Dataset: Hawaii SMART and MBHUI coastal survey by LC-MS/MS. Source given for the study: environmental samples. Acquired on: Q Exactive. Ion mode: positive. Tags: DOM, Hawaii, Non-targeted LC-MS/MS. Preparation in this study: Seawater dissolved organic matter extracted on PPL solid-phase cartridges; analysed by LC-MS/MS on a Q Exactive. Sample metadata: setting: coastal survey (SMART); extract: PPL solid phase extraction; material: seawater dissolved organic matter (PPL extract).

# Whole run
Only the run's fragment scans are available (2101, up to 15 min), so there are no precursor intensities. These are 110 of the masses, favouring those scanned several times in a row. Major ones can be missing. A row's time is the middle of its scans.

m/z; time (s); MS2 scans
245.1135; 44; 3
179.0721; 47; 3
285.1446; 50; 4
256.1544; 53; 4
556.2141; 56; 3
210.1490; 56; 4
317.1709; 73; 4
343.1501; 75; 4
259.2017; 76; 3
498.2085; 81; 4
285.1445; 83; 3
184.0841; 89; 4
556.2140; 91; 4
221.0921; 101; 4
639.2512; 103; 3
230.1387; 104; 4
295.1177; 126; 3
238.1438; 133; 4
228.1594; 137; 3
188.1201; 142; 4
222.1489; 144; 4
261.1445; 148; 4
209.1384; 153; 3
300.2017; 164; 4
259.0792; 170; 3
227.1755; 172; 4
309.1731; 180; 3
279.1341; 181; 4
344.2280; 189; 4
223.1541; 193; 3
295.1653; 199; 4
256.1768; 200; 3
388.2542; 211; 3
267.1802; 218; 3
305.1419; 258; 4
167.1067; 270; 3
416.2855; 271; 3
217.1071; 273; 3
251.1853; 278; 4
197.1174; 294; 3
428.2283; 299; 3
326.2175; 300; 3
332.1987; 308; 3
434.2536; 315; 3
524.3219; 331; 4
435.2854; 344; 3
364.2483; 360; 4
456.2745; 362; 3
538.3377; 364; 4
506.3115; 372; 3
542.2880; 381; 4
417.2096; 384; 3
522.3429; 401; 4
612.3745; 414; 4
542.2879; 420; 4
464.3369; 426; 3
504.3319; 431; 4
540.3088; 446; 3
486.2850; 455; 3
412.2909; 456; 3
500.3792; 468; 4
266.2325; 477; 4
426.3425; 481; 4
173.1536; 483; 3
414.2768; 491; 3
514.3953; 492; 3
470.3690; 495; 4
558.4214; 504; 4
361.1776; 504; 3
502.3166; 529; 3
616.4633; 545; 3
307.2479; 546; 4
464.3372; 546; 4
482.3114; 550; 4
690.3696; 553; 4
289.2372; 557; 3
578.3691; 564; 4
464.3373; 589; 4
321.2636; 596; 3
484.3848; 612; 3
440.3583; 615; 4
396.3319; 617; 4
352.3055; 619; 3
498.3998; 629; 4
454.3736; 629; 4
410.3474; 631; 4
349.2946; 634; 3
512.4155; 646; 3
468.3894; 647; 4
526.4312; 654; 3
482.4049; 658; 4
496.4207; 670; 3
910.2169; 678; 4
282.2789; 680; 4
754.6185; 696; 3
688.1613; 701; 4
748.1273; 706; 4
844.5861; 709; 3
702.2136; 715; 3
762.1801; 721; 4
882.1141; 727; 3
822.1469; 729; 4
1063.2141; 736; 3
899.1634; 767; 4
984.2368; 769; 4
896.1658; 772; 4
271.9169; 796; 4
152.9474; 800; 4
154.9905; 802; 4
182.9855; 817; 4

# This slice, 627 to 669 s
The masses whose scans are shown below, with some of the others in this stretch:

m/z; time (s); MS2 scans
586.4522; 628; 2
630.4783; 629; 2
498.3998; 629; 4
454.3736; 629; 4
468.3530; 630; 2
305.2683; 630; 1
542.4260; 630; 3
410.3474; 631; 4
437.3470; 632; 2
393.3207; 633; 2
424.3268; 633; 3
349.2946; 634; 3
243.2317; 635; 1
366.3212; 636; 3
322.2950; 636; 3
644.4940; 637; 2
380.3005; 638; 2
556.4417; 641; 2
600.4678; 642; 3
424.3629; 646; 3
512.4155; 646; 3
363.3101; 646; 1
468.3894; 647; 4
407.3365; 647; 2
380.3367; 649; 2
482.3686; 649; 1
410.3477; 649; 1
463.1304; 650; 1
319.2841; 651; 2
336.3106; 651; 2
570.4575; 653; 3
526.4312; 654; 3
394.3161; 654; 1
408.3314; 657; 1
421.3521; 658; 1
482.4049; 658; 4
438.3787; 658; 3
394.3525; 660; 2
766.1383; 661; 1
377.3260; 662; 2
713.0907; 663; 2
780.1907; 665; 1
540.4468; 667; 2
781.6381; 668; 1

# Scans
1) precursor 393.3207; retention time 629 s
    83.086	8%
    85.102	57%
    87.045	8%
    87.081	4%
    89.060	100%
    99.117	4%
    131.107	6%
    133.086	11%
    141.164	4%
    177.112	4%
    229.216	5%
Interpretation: Likely formula C21H44O6 ([M+H]+, ion C21H45O6+). Confidence 0.99. Class: Organooxygen compounds.
Peaks: m/z 83.086 C6H11+ | m/z 85.102 C6H13+ | m/z 87.045 C4H7O2+ | m/z 87.081 C5H11O+ | m/z 99.117 C7H15+ | m/z 131.107 C7H15O2+ | m/z 141.164 C10H21+ | m/z 229.216 C14H29O2+ loss of C7H16O4

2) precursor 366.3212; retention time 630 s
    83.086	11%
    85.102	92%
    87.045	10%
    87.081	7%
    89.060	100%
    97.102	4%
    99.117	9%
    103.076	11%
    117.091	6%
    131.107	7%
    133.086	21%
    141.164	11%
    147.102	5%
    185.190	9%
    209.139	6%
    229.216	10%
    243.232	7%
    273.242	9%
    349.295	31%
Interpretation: Likely formula C19H40O5 ([M+NH4]+, ion C19H44NO5+). Confidence 0.99. Class: Organooxygen compounds.
Peaks: m/z 83.086 C6H11+ | m/z 85.102 C6H13+ | m/z 87.045 C4H7O2+ | m/z 87.081 C5H11O+ | m/z 97.102 C7H13+ | m/z 99.117 C7H15+ | m/z 103.076 C5H11O2+ | m/z 117.091 C6H13O2+ | m/z 131.107 C7H15O2+ | m/z 141.164 C10H21+ | m/z 147.102 C7H15O3+ | m/z 185.190 C12H25O+ | m/z 209.139 C9H21O5+ loss of C10H23N | m/z 273.242 C16H33O3+ | m/z 349.295 C19H41O5+ loss of NH3

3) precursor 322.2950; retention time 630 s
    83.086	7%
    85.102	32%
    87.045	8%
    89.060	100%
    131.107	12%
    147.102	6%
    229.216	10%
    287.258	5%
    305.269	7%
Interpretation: Likely formula C17H36O4 ([M+NH4]+, ion C17H40NO4+). Confidence 0.99. Class: Organooxygen compounds.
Peaks: m/z 83.086 C6H11+ | m/z 85.102 C6H13+ | m/z 87.045 C4H7O2+ | m/z 131.107 C7H15O2+ | m/z 147.102 C7H15O3+ | m/z 229.216 C14H29O2+ | m/z 287.258 C17H35O3+ loss of H2O + NH3 | m/z 305.269 C17H37O4+ loss of NH3
Possible structures for C17H36O4 [M+NH4]+ (probability): CCCCCCCCCCOCCOCCOCC(C)O (in silico) 0.16 | other 0.84

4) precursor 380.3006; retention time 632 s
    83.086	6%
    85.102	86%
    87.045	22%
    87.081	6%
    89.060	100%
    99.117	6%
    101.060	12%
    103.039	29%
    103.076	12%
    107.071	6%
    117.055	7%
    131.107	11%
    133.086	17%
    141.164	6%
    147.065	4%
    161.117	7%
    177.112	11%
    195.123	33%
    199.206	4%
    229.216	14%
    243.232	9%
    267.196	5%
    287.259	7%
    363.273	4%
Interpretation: Likely formula C19H38O6 ([M+NH4]+, ion C19H42NO6+). Confidence 0.98.
Peaks: m/z 83.086 C6H11+ | m/z 85.102 C6H13+ | m/z 87.045 C4H7O2+ | m/z 87.081 C5H11O+ | m/z 89.060 C4H9O2+ | m/z 99.117 C7H15+ | m/z 101.060 C5H9O2+ | m/z 103.039 C4H7O3+ | m/z 103.076 C5H11O2+ | m/z 107.071 C4H11O3+ | m/z 117.055 C5H9O3+ | m/z 131.107 C7H15O2+ | m/z 133.086 C6H13O3+ | m/z 141.164 C10H21+ | m/z 147.065 C6H11O4+ | m/z 161.117 C8H17O3+ | m/z 177.112 C8H17O4+ | m/z 195.123 C8H19O5+ loss of C11H23NO | m/z 199.206 C13H27O+ loss of C6H15NO5 | m/z 229.216 C14H29O2+ loss of C5H13NO4 | m/z 243.232 C15H31O2+ loss of C4H11NO4 | m/z 267.196 C16H27O3+ | m/z 287.259 C17H35O3+ loss of C2H7NO3

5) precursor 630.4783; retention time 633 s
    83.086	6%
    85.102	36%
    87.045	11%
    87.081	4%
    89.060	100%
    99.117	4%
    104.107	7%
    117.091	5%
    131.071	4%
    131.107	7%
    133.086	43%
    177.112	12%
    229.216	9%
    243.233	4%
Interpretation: The ion is C31H68NO11+. Confidence 1.00. Class: Organooxygen compounds.
Peaks: m/z 83.086 C6H11+ | m/z 85.102 C6H13+ | m/z 87.045 C4H7O2+ | m/z 87.081 C5H11O+ | m/z 89.060 C4H9O2+ | m/z 99.117 C7H15+ | m/z 117.091 C6H13O2+ | m/z 131.071 C6H11O3+ | m/z 131.107 C7H15O2+ | m/z 133.086 C6H13O3+ | m/z 177.112 C8H17O4+ | m/z 229.216 C14H29O2+ | m/z 243.233 C15H31O2+

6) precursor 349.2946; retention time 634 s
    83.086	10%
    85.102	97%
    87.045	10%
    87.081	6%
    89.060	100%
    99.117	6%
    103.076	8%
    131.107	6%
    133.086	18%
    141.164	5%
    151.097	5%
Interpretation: Comes out with scan 2, and the two masses fit one molecule, C19H40O5, as [M+NH4]+ there and [M+H]+ here. That would make the ion C19H41O5+.
Peaks: m/z 83.086 C6H11+ | m/z 85.102 C6H13+ | m/z 87.045 C4H7O2+ | m/z 87.081 C5H11O+ | m/z 99.117 C7H15+ | m/z 103.076 C5H11O2+ | m/z 131.107 C7H15O2+ | m/z 141.164 C10H21+ | m/z 151.097 C6H15O4+ loss of C13H26O

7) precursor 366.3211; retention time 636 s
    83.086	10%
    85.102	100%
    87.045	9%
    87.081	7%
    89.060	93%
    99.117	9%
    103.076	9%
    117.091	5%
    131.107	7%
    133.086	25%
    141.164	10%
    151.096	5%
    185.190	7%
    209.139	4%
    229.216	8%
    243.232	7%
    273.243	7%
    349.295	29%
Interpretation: Likely formula C19H40O5 ([M+NH4]+, ion C19H44NO5+). Confidence 0.99.
Peaks: m/z 83.086 C6H11+ | m/z 85.102 C6H13+ | m/z 87.045 C4H7O2+ | m/z 87.081 C5H11O+ | m/z 99.117 C7H15+ | m/z 103.076 C5H11O2+ | m/z 117.091 C6H13O2+ | m/z 131.107 C7H15O2+ | m/z 141.164 C10H21+ | m/z 151.096 C6H15O4+ | m/z 185.190 C12H25O+ | m/z 209.139 C9H21O5+ loss of C10H23N | m/z 273.243 C16H33O3+ | m/z 349.295 C19H41O5+ loss of NH3

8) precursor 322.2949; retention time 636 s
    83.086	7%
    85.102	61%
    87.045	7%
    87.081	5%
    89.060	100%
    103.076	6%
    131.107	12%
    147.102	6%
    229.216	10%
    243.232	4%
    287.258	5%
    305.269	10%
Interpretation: Likely formula C17H36O4 ([M+NH4]+, ion C17H40NO4+). Confidence 0.99. Class: Organooxygen compounds.
Peaks: m/z 83.086 C6H11+ | m/z 85.102 C6H13+ | m/z 87.045 C4H7O2+ | m/z 87.081 C5H11O+ | m/z 103.076 C5H11O2+ | m/z 131.107 C7H15O2+ | m/z 147.102 C7H15O3+ | m/z 229.216 C14H29O2+ | m/z 243.232 C15H31O2+ | m/z 287.258 C17H35O3+ loss of H2O + NH3 | m/z 305.269 C17H37O4+ loss of NH3
Possible structures for C17H36O4 [M+NH4]+ (probability): CCCCCCCCCCOCCOCCOCC(C)O (in silico) 0.16 | other 0.84

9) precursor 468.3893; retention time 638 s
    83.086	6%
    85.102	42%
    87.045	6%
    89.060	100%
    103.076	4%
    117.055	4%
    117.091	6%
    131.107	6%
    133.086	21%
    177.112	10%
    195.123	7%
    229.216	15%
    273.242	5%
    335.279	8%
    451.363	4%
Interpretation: Likely formula C24H50O7 ([M+NH4]+, ion C24H54NO7+). Confidence 0.99. Class: Organooxygen compounds.
Peaks: m/z 83.086 C6H11+ | m/z 85.102 C6H13+ | m/z 87.045 C4H7O2+ | m/z 103.076 C5H11O2+ | m/z 117.055 C5H9O3+ | m/z 117.091 C6H13O2+ | m/z 131.107 C7H15O2+ | m/z 195.123 C8H19O5+ | m/z 229.216 C14H29O2+ | m/z 335.279 C18H39O5+ loss of C6H15NO2 | m/z 451.363 C24H51O7+ loss of NH3

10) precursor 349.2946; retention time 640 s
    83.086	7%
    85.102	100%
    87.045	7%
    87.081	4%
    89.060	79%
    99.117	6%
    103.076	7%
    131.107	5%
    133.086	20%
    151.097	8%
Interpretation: Comes out with scan 2, and the two masses fit one molecule, C19H40O5, as [M+NH4]+ there and [M+H]+ here. The ion is then C19H41O5+.
Peaks: m/z 83.086 C6H11+ | m/z 85.102 C6H13+ | m/z 87.045 C4H7O2+ | m/z 87.081 C5H11O+ | m/z 99.117 C7H15+ | m/z 103.076 C5H11O2+ | m/z 131.107 C7H15O2+ | m/z 151.097 C6H15O4+ loss of C13H26O

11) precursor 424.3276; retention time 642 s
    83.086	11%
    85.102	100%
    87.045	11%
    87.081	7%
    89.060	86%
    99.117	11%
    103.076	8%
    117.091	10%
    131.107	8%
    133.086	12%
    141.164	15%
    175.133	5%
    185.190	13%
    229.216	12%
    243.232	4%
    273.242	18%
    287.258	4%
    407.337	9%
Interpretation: Likely formula C21H42O7 ([M+NH4]+, ion C21H46NO7+). Confidence 0.90. Class: Carboxylic acids and derivatives.
Peaks: m/z 83.086 C6H11+ | m/z 85.102 C6H13+ | m/z 87.045 C4H7O2+ | m/z 87.081 C5H11O+ | m/z 89.060 C4H9O2+ | m/z 99.117 C7H15+ | m/z 103.076 C5H11O2+ | m/z 117.091 C6H13O2+ | m/z 131.107 C7H15O2+ | m/z 133.086 C6H13O3+ | m/z 141.164 C10H21+ | m/z 175.133 C9H19O3+ | m/z 185.190 C12H25O+ | m/z 229.216 C14H29O2+ loss of C7H17NO5 | m/z 243.232 C15H31O2+ loss of C6H15NO5 | m/z 273.242 C16H33O3+ loss of C5H13NO4 | m/z 287.258 C17H35O3+ loss of C4H11NO4
Possible structures for C21H42O7 [M+NH4]+ (probability): CCCCCCCCCCCOCCOCCOCCOCCOCC(=O)O 0.34 | CCCCCCCCCCCOC(=O)COCCOCCOCCOCCO (in silico) 0.03 | other 0.63

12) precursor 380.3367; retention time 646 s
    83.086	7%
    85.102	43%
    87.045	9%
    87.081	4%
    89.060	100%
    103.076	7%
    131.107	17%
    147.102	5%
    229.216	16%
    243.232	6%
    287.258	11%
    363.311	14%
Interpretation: [M+NH4]+ of C20H42O5: 3,6,9,12-Tetraoxatetracosan-1-ol, CCCCCCCCCCCCOCCOCCOCCOCCO, or an isomer much like it. Confidence 0.91. Class: Organooxygen compounds.
Peaks: m/z 83.086 C6H11+ | m/z 85.102 C6H13+ | m/z 87.045 C4H7O2+ | m/z 87.081 C5H11O+ | m/z 103.076 C5H11O2+ | m/z 131.107 C7H15O2+ | m/z 147.102 C7H15O3+ | m/z 287.258 C17H35O3+ | m/z 363.311 C20H43O5+ loss of NH3
Possible structures for C20H42O5 [M+NH4]+ (probability): 3,6,9,12-Tetraoxatetracosan-1-ol, CCCCCCCCCCCCOCCOCCOCCOCCO 0.32 | CCCCCCCCCCOCCOCCOCC(C)OCC(C)O (in silico) 0.07 | other 0.61

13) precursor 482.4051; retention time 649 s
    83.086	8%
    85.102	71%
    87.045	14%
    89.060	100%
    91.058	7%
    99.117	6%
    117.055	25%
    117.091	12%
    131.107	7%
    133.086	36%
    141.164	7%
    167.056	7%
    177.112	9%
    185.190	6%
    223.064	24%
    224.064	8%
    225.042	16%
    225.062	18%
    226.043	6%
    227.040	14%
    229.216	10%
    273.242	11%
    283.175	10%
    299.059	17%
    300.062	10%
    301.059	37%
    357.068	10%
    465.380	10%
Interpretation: Likely formula C25H52O7 ([M+NH4]+, ion C25H56NO7+). Confidence 0.96. Class: Organooxygen compounds.
Peaks: m/z 83.086 C6H11+ | m/z 85.102 C6H13+ | m/z 87.045 C4H7O2+ | m/z 99.117 C7H15+ | m/z 117.055 C5H9O3+ | m/z 117.091 C6H13O2+ | m/z 131.107 C7H15O2+ | m/z 141.164 C10H21+ | m/z 167.056 C5H11O6+ | m/z 185.190 C12H25O+ | m/z 229.216 C14H29O2+ | m/z 283.175 C12H27O7+ loss of C13H29N | m/z 465.380 C25H53O7+ loss of NH3

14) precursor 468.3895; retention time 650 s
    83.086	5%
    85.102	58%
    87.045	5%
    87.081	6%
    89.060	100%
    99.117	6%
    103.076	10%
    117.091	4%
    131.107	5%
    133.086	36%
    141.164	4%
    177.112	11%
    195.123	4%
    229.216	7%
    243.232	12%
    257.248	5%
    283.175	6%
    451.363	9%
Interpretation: Likely formula C24H50O7 ([M+NH4]+, ion C24H54NO7+). Confidence 0.97. Class: Organooxygen compounds.
Peaks: m/z 83.086 C6H11+ | m/z 85.102 C6H13+ | m/z 87.045 C4H7O2+ | m/z 87.081 C5H11O+ | m/z 99.117 C7H15+ | m/z 103.076 C5H11O2+ | m/z 117.091 C6H13O2+ | m/z 131.107 C7H15O2+ | m/z 141.164 C10H21+ | m/z 195.123 C8H19O5+ | m/z 229.216 C14H29O2+ | m/z 243.232 C15H31O2+ | m/z 257.248 C16H33O2+ | m/z 283.175 C12H27O7+ loss of C12H27N | m/z 451.363 C24H51O7+ loss of NH3
Possible structures for C24H50O7 [M+NH4]+ (probability): CCCCCCCCCCOCC(C)OCC(C)OCCOCCOCCOCCO (in silico) 0.15 | other 0.85

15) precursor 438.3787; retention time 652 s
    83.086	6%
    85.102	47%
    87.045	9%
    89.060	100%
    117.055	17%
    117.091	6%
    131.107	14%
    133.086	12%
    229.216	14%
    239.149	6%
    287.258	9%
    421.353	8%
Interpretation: Likely formula C23H48O6 ([M+NH4]+, ion C23H52NO6+). Confidence 0.95. Class: Organooxygen compounds.
Peaks: m/z 83.086 C6H11+ | m/z 85.102 C6H13+ | m/z 87.045 C4H7O2+ | m/z 117.055 C5H9O3+ | m/z 117.091 C6H13O2+ | m/z 131.107 C7H15O2+ | m/z 229.216 C14H29O2+ | m/z 239.149 C10H23O6+ loss of C13H29N | m/z 421.353 C23H49O6+ loss of NH3

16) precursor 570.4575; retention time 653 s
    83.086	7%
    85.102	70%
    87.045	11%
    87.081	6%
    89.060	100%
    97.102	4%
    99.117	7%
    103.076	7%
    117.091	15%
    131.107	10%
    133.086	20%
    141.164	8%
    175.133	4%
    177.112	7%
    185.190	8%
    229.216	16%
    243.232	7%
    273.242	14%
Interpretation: Likely formula C29H60O9 ([M+NH4]+, ion C29H64NO9+). Confidence 1.00. Class: Organooxygen compounds.
Peaks: m/z 83.086 C6H11+ | m/z 85.102 C6H13+ | m/z 87.045 C4H7O2+ | m/z 87.081 C5H11O+ | m/z 89.060 C4H9O2+ | m/z 97.102 C7H13+ | m/z 99.117 C7H15+ | m/z 103.076 C5H11O2+ | m/z 117.091 C6H13O2+ | m/z 131.107 C7H15O2+ | m/z 133.086 C6H13O3+ | m/z 141.164 C10H21+ | m/z 175.133 C9H19O3+ | m/z 177.112 C8H17O4+ | m/z 185.190 C12H25O+ | m/z 229.216 C14H29O2+ | m/z 243.232 C15H31O2+ | m/z 273.242 C16H33O3+

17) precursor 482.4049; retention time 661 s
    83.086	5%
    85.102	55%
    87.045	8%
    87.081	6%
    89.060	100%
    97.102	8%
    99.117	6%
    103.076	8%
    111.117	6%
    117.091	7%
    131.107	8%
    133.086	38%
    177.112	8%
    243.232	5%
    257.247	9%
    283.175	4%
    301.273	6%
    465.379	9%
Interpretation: Likely formula C25H52O7 ([M+NH4]+, ion C25H56NO7+). Confidence 0.95. Class: Organooxygen compounds.
Peaks: m/z 83.086 C6H11+ | m/z 85.102 C6H13+ | m/z 87.045 C4H7O2+ | m/z 87.081 C5H11O+ | m/z 97.102 C7H13+ | m/z 99.117 C7H15+ | m/z 103.076 C5H11O2+ | m/z 111.117 C8H15+ | m/z 117.091 C6H13O2+ | m/z 131.107 C7H15O2+ | m/z 243.232 C15H31O2+ | m/z 257.247 C16H33O2+ | m/z 283.175 C12H27O7+ loss of C13H29N | m/z 465.379 C25H53O7+ loss of NH3

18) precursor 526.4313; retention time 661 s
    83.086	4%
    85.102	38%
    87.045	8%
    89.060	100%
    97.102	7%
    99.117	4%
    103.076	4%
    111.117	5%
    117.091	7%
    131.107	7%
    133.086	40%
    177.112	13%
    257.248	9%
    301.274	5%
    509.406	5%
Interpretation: Likely formula C27H56O8 ([M+NH4]+, ion C27H60NO8+). Confidence 0.92. Class: Organooxygen compounds.
Peaks: m/z 83.086 C6H11+ | m/z 85.102 C6H13+ | m/z 87.045 C4H7O2+ | m/z 97.102 C7H13+ | m/z 99.117 C7H15+ | m/z 103.076 C5H11O2+ | m/z 111.117 C8H15+ | m/z 117.091 C6H13O2+ | m/z 131.107 C7H15O2+ | m/z 257.248 C16H33O2+ | m/z 509.406 C27H57O8+ loss of NH3
Possible structures for C27H56O8 [M+NH4]+ (probability): CCCCCCCCCCCCCOCCOCCOCCOCCOCCOCCOCCO 0.19 | CCCCCCCCCCCC(C)OCCOCCOCCOCCOCCOCCOCCO (in silico) 0.10 | other 0.71

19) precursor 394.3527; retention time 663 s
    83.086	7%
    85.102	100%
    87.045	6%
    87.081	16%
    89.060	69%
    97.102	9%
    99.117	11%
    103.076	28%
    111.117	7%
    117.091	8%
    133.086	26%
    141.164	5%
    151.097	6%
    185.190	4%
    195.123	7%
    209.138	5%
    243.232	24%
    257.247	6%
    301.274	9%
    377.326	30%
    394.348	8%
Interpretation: Likely formula C21H44O5 ([M+NH4]+, ion C21H48NO5+). Confidence 0.98. Class: Organooxygen compounds.
Peaks: m/z 83.086 C6H11+ | m/z 85.102 C6H13+ | m/z 87.045 C4H7O2+ | m/z 87.081 C5H11O+ | m/z 97.102 C7H13+ | m/z 99.117 C7H15+ | m/z 103.076 C5H11O2+ | m/z 111.117 C8H15+ | m/z 117.091 C6H13O2+ | m/z 141.164 C10H21+ | m/z 151.097 C6H15O4+ | m/z 185.190 C12H25O+ | m/z 195.123 C8H19O5+ loss of C13H29N | m/z 209.138 C9H21O5+ loss of C12H27N | m/z 301.274 C18H37O3+ | m/z 377.326 C21H45O5+ loss of NH3
Possible structures for C21H44O5 [M+NH4]+ (probability): 2-[2-[2-(2-tridecoxyethoxy)ethoxy]ethoxy]ethanol, CCCCCCCCCCCCCOCCOCCOCCOCCO 0.27 | CCCCCCCCCCCCOCCCOCCOCCOCCO (in silico) 0.04 | other 0.69

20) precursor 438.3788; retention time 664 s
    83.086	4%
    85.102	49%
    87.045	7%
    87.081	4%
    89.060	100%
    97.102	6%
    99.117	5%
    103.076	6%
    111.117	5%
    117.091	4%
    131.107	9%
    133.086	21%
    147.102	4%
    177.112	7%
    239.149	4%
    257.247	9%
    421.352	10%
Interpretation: Likely formula C23H48O6 ([M+NH4]+, ion C23H52NO6+). Confidence 0.95. Class: Organooxygen compounds.
Peaks: m/z 83.086 C6H11+ | m/z 85.102 C6H13+ | m/z 87.045 C4H7O2+ | m/z 87.081 C5H11O+ | m/z 97.102 C7H13+ | m/z 99.117 C7H15+ | m/z 103.076 C5H11O2+ | m/z 111.117 C8H15+ | m/z 117.091 C6H13O2+ | m/z 131.107 C7H15O2+ | m/z 147.102 C7H15O3+ | m/z 239.149 C10H23O6+ loss of C13H29N | m/z 421.352 C23H49O6+ loss of NH3

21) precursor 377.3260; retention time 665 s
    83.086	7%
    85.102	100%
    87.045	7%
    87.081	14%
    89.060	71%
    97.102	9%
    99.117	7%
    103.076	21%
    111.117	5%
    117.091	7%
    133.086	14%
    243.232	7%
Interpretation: Elutes with scan 19, and the two masses fit one molecule, C21H44O5, as [M+NH4]+ there and [M+H]+ here. So this ion is probably C21H45O5+.
Peaks: m/z 83.086 C6H11+ | m/z 85.102 C6H13+ | m/z 87.045 C4H7O2+ | m/z 87.081 C5H11O+ | m/z 97.102 C7H13+ | m/z 99.117 C7H15+ | m/z 103.076 C5H11O2+ | m/z 111.117 C8H15+ | m/z 117.091 C6H13O2+ | m/z 243.232 C15H31O2+ loss of C6H14O3

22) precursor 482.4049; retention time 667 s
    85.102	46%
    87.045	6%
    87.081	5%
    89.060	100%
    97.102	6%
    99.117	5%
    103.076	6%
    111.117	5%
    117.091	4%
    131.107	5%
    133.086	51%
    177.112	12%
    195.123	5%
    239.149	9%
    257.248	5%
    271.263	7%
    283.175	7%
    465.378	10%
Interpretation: Likely formula C25H52O7 ([M+NH4]+, ion C25H56NO7+). Confidence 0.96. Class: Organooxygen compounds.
Peaks: m/z 85.102 C6H13+ | m/z 87.045 C4H7O2+ | m/z 87.081 C5H11O+ | m/z 97.102 C7H13+ | m/z 99.117 C7H15+ | m/z 103.076 C5H11O2+ | m/z 111.117 C8H15+ | m/z 117.091 C6H13O2+ | m/z 131.107 C7H15O2+ | m/z 195.123 C8H19O5+ | m/z 239.149 C10H23O6+ | m/z 257.248 C16H33O2+ | m/z 283.175 C12H27O7+ loss of C13H29N

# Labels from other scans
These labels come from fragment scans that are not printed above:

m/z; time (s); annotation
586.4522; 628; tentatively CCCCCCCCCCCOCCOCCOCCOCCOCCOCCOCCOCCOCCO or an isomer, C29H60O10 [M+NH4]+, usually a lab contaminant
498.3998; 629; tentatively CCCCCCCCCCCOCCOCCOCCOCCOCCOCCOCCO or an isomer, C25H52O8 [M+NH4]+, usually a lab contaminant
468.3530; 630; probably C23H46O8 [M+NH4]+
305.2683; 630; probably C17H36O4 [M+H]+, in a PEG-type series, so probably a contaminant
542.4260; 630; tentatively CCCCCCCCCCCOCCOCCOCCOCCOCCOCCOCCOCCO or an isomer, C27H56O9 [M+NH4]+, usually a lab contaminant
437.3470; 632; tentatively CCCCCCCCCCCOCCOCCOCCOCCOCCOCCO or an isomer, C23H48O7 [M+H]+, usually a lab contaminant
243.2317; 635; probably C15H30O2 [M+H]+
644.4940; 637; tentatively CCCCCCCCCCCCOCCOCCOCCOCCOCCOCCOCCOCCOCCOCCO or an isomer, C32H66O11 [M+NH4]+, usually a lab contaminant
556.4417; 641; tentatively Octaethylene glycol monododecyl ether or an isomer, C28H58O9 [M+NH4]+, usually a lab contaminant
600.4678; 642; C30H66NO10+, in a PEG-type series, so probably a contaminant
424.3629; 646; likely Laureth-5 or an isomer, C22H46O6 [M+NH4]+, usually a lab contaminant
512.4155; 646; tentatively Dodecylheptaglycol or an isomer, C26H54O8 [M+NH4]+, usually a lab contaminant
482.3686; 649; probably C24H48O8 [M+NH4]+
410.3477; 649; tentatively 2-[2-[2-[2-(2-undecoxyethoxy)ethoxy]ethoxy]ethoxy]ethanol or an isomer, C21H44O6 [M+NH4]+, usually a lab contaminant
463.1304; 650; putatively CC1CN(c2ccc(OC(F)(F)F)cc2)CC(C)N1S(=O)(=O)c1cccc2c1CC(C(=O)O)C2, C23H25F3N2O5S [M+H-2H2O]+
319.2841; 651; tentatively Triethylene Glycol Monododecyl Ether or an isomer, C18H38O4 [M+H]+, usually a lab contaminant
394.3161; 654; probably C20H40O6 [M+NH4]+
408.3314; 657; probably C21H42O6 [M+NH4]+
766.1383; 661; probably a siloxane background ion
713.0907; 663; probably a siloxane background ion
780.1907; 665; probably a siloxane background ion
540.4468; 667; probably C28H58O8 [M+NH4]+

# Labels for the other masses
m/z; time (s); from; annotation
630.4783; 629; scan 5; C31H68NO11+, in a PEG-type series, so probably a contaminant
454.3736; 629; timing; probably [M+NH4]+ of the molecule that gives 437.3470 (tentatively CCCCCCCCCCCOCCOCCOCCOCCOCCOCCO or an isomer), usually a lab contaminant
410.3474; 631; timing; probably [M+NH4]+ of the molecule that gives 393.3207 (C21H44O6), in a PEG-type series, so probably a contaminant
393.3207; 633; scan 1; probably C21H44O6 [M+H]+, in a PEG-type series, so probably a contaminant
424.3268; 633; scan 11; probably C21H42O7 [M+NH4]+
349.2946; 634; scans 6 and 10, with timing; probably [M+H]+ of the molecule that gives 366.3212 (C19H40O5), in a PEG-type series, so probably a contaminant
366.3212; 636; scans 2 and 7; probably C19H40O5 [M+NH4]+, in a PEG-type series, so probably a contaminant
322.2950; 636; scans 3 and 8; probably C17H36O4 [M+NH4]+, in a PEG-type series, so probably a contaminant
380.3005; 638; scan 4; probably C19H38O6 [M+NH4]+
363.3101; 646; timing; probably [M+H]+ of the molecule that gives 380.3367 (3,6,9,12-Tetraoxatetracosan-1-ol or an isomer), usually a lab contaminant
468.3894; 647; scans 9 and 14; probably C24H50O7 [M+NH4]+, in a PEG-type series, so probably a contaminant
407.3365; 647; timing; probably [M+H]+ of the molecule that gives 424.3629 (likely Laureth-5 or an isomer), usually a lab contaminant
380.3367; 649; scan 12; 3,6,9,12-Tetraoxatetracosan-1-ol or an isomer, C20H42O5 [M+NH4]+, usually a lab contaminant
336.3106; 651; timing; probably [M+NH4]+ of the molecule that gives 319.2841 (tentatively Triethylene Glycol Monododecyl Ether or an isomer), usually a lab contaminant
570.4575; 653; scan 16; probably C29H60O9 [M+NH4]+, in a PEG-type series, so probably a contaminant
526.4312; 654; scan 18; probably C27H56O8 [M+NH4]+, in a PEG-type series, so probably a contaminant
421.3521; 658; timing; probably [M+H]+ of the molecule that gives 438.3787 (C23H48O6), in a PEG-type series, so probably a contaminant
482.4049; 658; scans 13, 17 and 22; probably C25H52O7 [M+NH4]+, in a PEG-type series, so probably a contaminant
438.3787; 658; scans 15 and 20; probably C23H48O6 [M+NH4]+, in a PEG-type series, so probably a contaminant
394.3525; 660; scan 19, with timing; probably [M+NH4]+ of the molecule that gives 377.3260 (C21H44O5)
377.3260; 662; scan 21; probably C21H44O5 [M+H]+
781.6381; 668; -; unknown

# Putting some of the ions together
- At 632 s, 2 masses probably come from one molecule, tentatively CCCCCCCCCCCOCCOCCOCCOCCOCCOCCO or an isomer (C23H48O7), usually a lab contaminant: 437.3470 [M+H]+ and 454.3736 [M+NH4]+.
- At 633 s, 2 masses probably come from one molecule, C21H44O6, in a PEG-type series, so probably a contaminant: 393.3207 [M+H]+ and 410.3474 [M+NH4]+.
- At 636 s, 2 masses probably come from one molecule, C19H40O5, in a PEG-type series, so probably a contaminant: 366.3212 [M+NH4]+ and 349.2946 [M+H]+.
- At 646 s, 2 masses probably come from one molecule, likely Laureth-5 or an isomer (C22H46O6), usually a lab contaminant: 424.3629 [M+NH4]+ and 407.3365 [M+H]+.
- At 649 s, 2 masses probably come from one molecule, 3,6,9,12-Tetraoxatetracosan-1-ol or an isomer (C20H42O5), usually a lab contaminant: 380.3367 [M+NH4]+ and 363.3101 [M+H]+.
- At 651 s, 2 masses probably come from one molecule, tentatively Triethylene Glycol Monododecyl Ether or an isomer (C18H38O4), usually a lab contaminant: 319.2841 [M+H]+ and 336.3106 [M+NH4]+.
- At 658 s, 2 masses probably come from one molecule, C23H48O6, in a PEG-type series, so probably a contaminant: 438.3787 [M+NH4]+ and 421.3521 [M+H]+.
- At 662 s, 2 masses probably come from one molecule, C21H44O5: 377.3260 [M+H]+ and 394.3525 [M+NH4]+.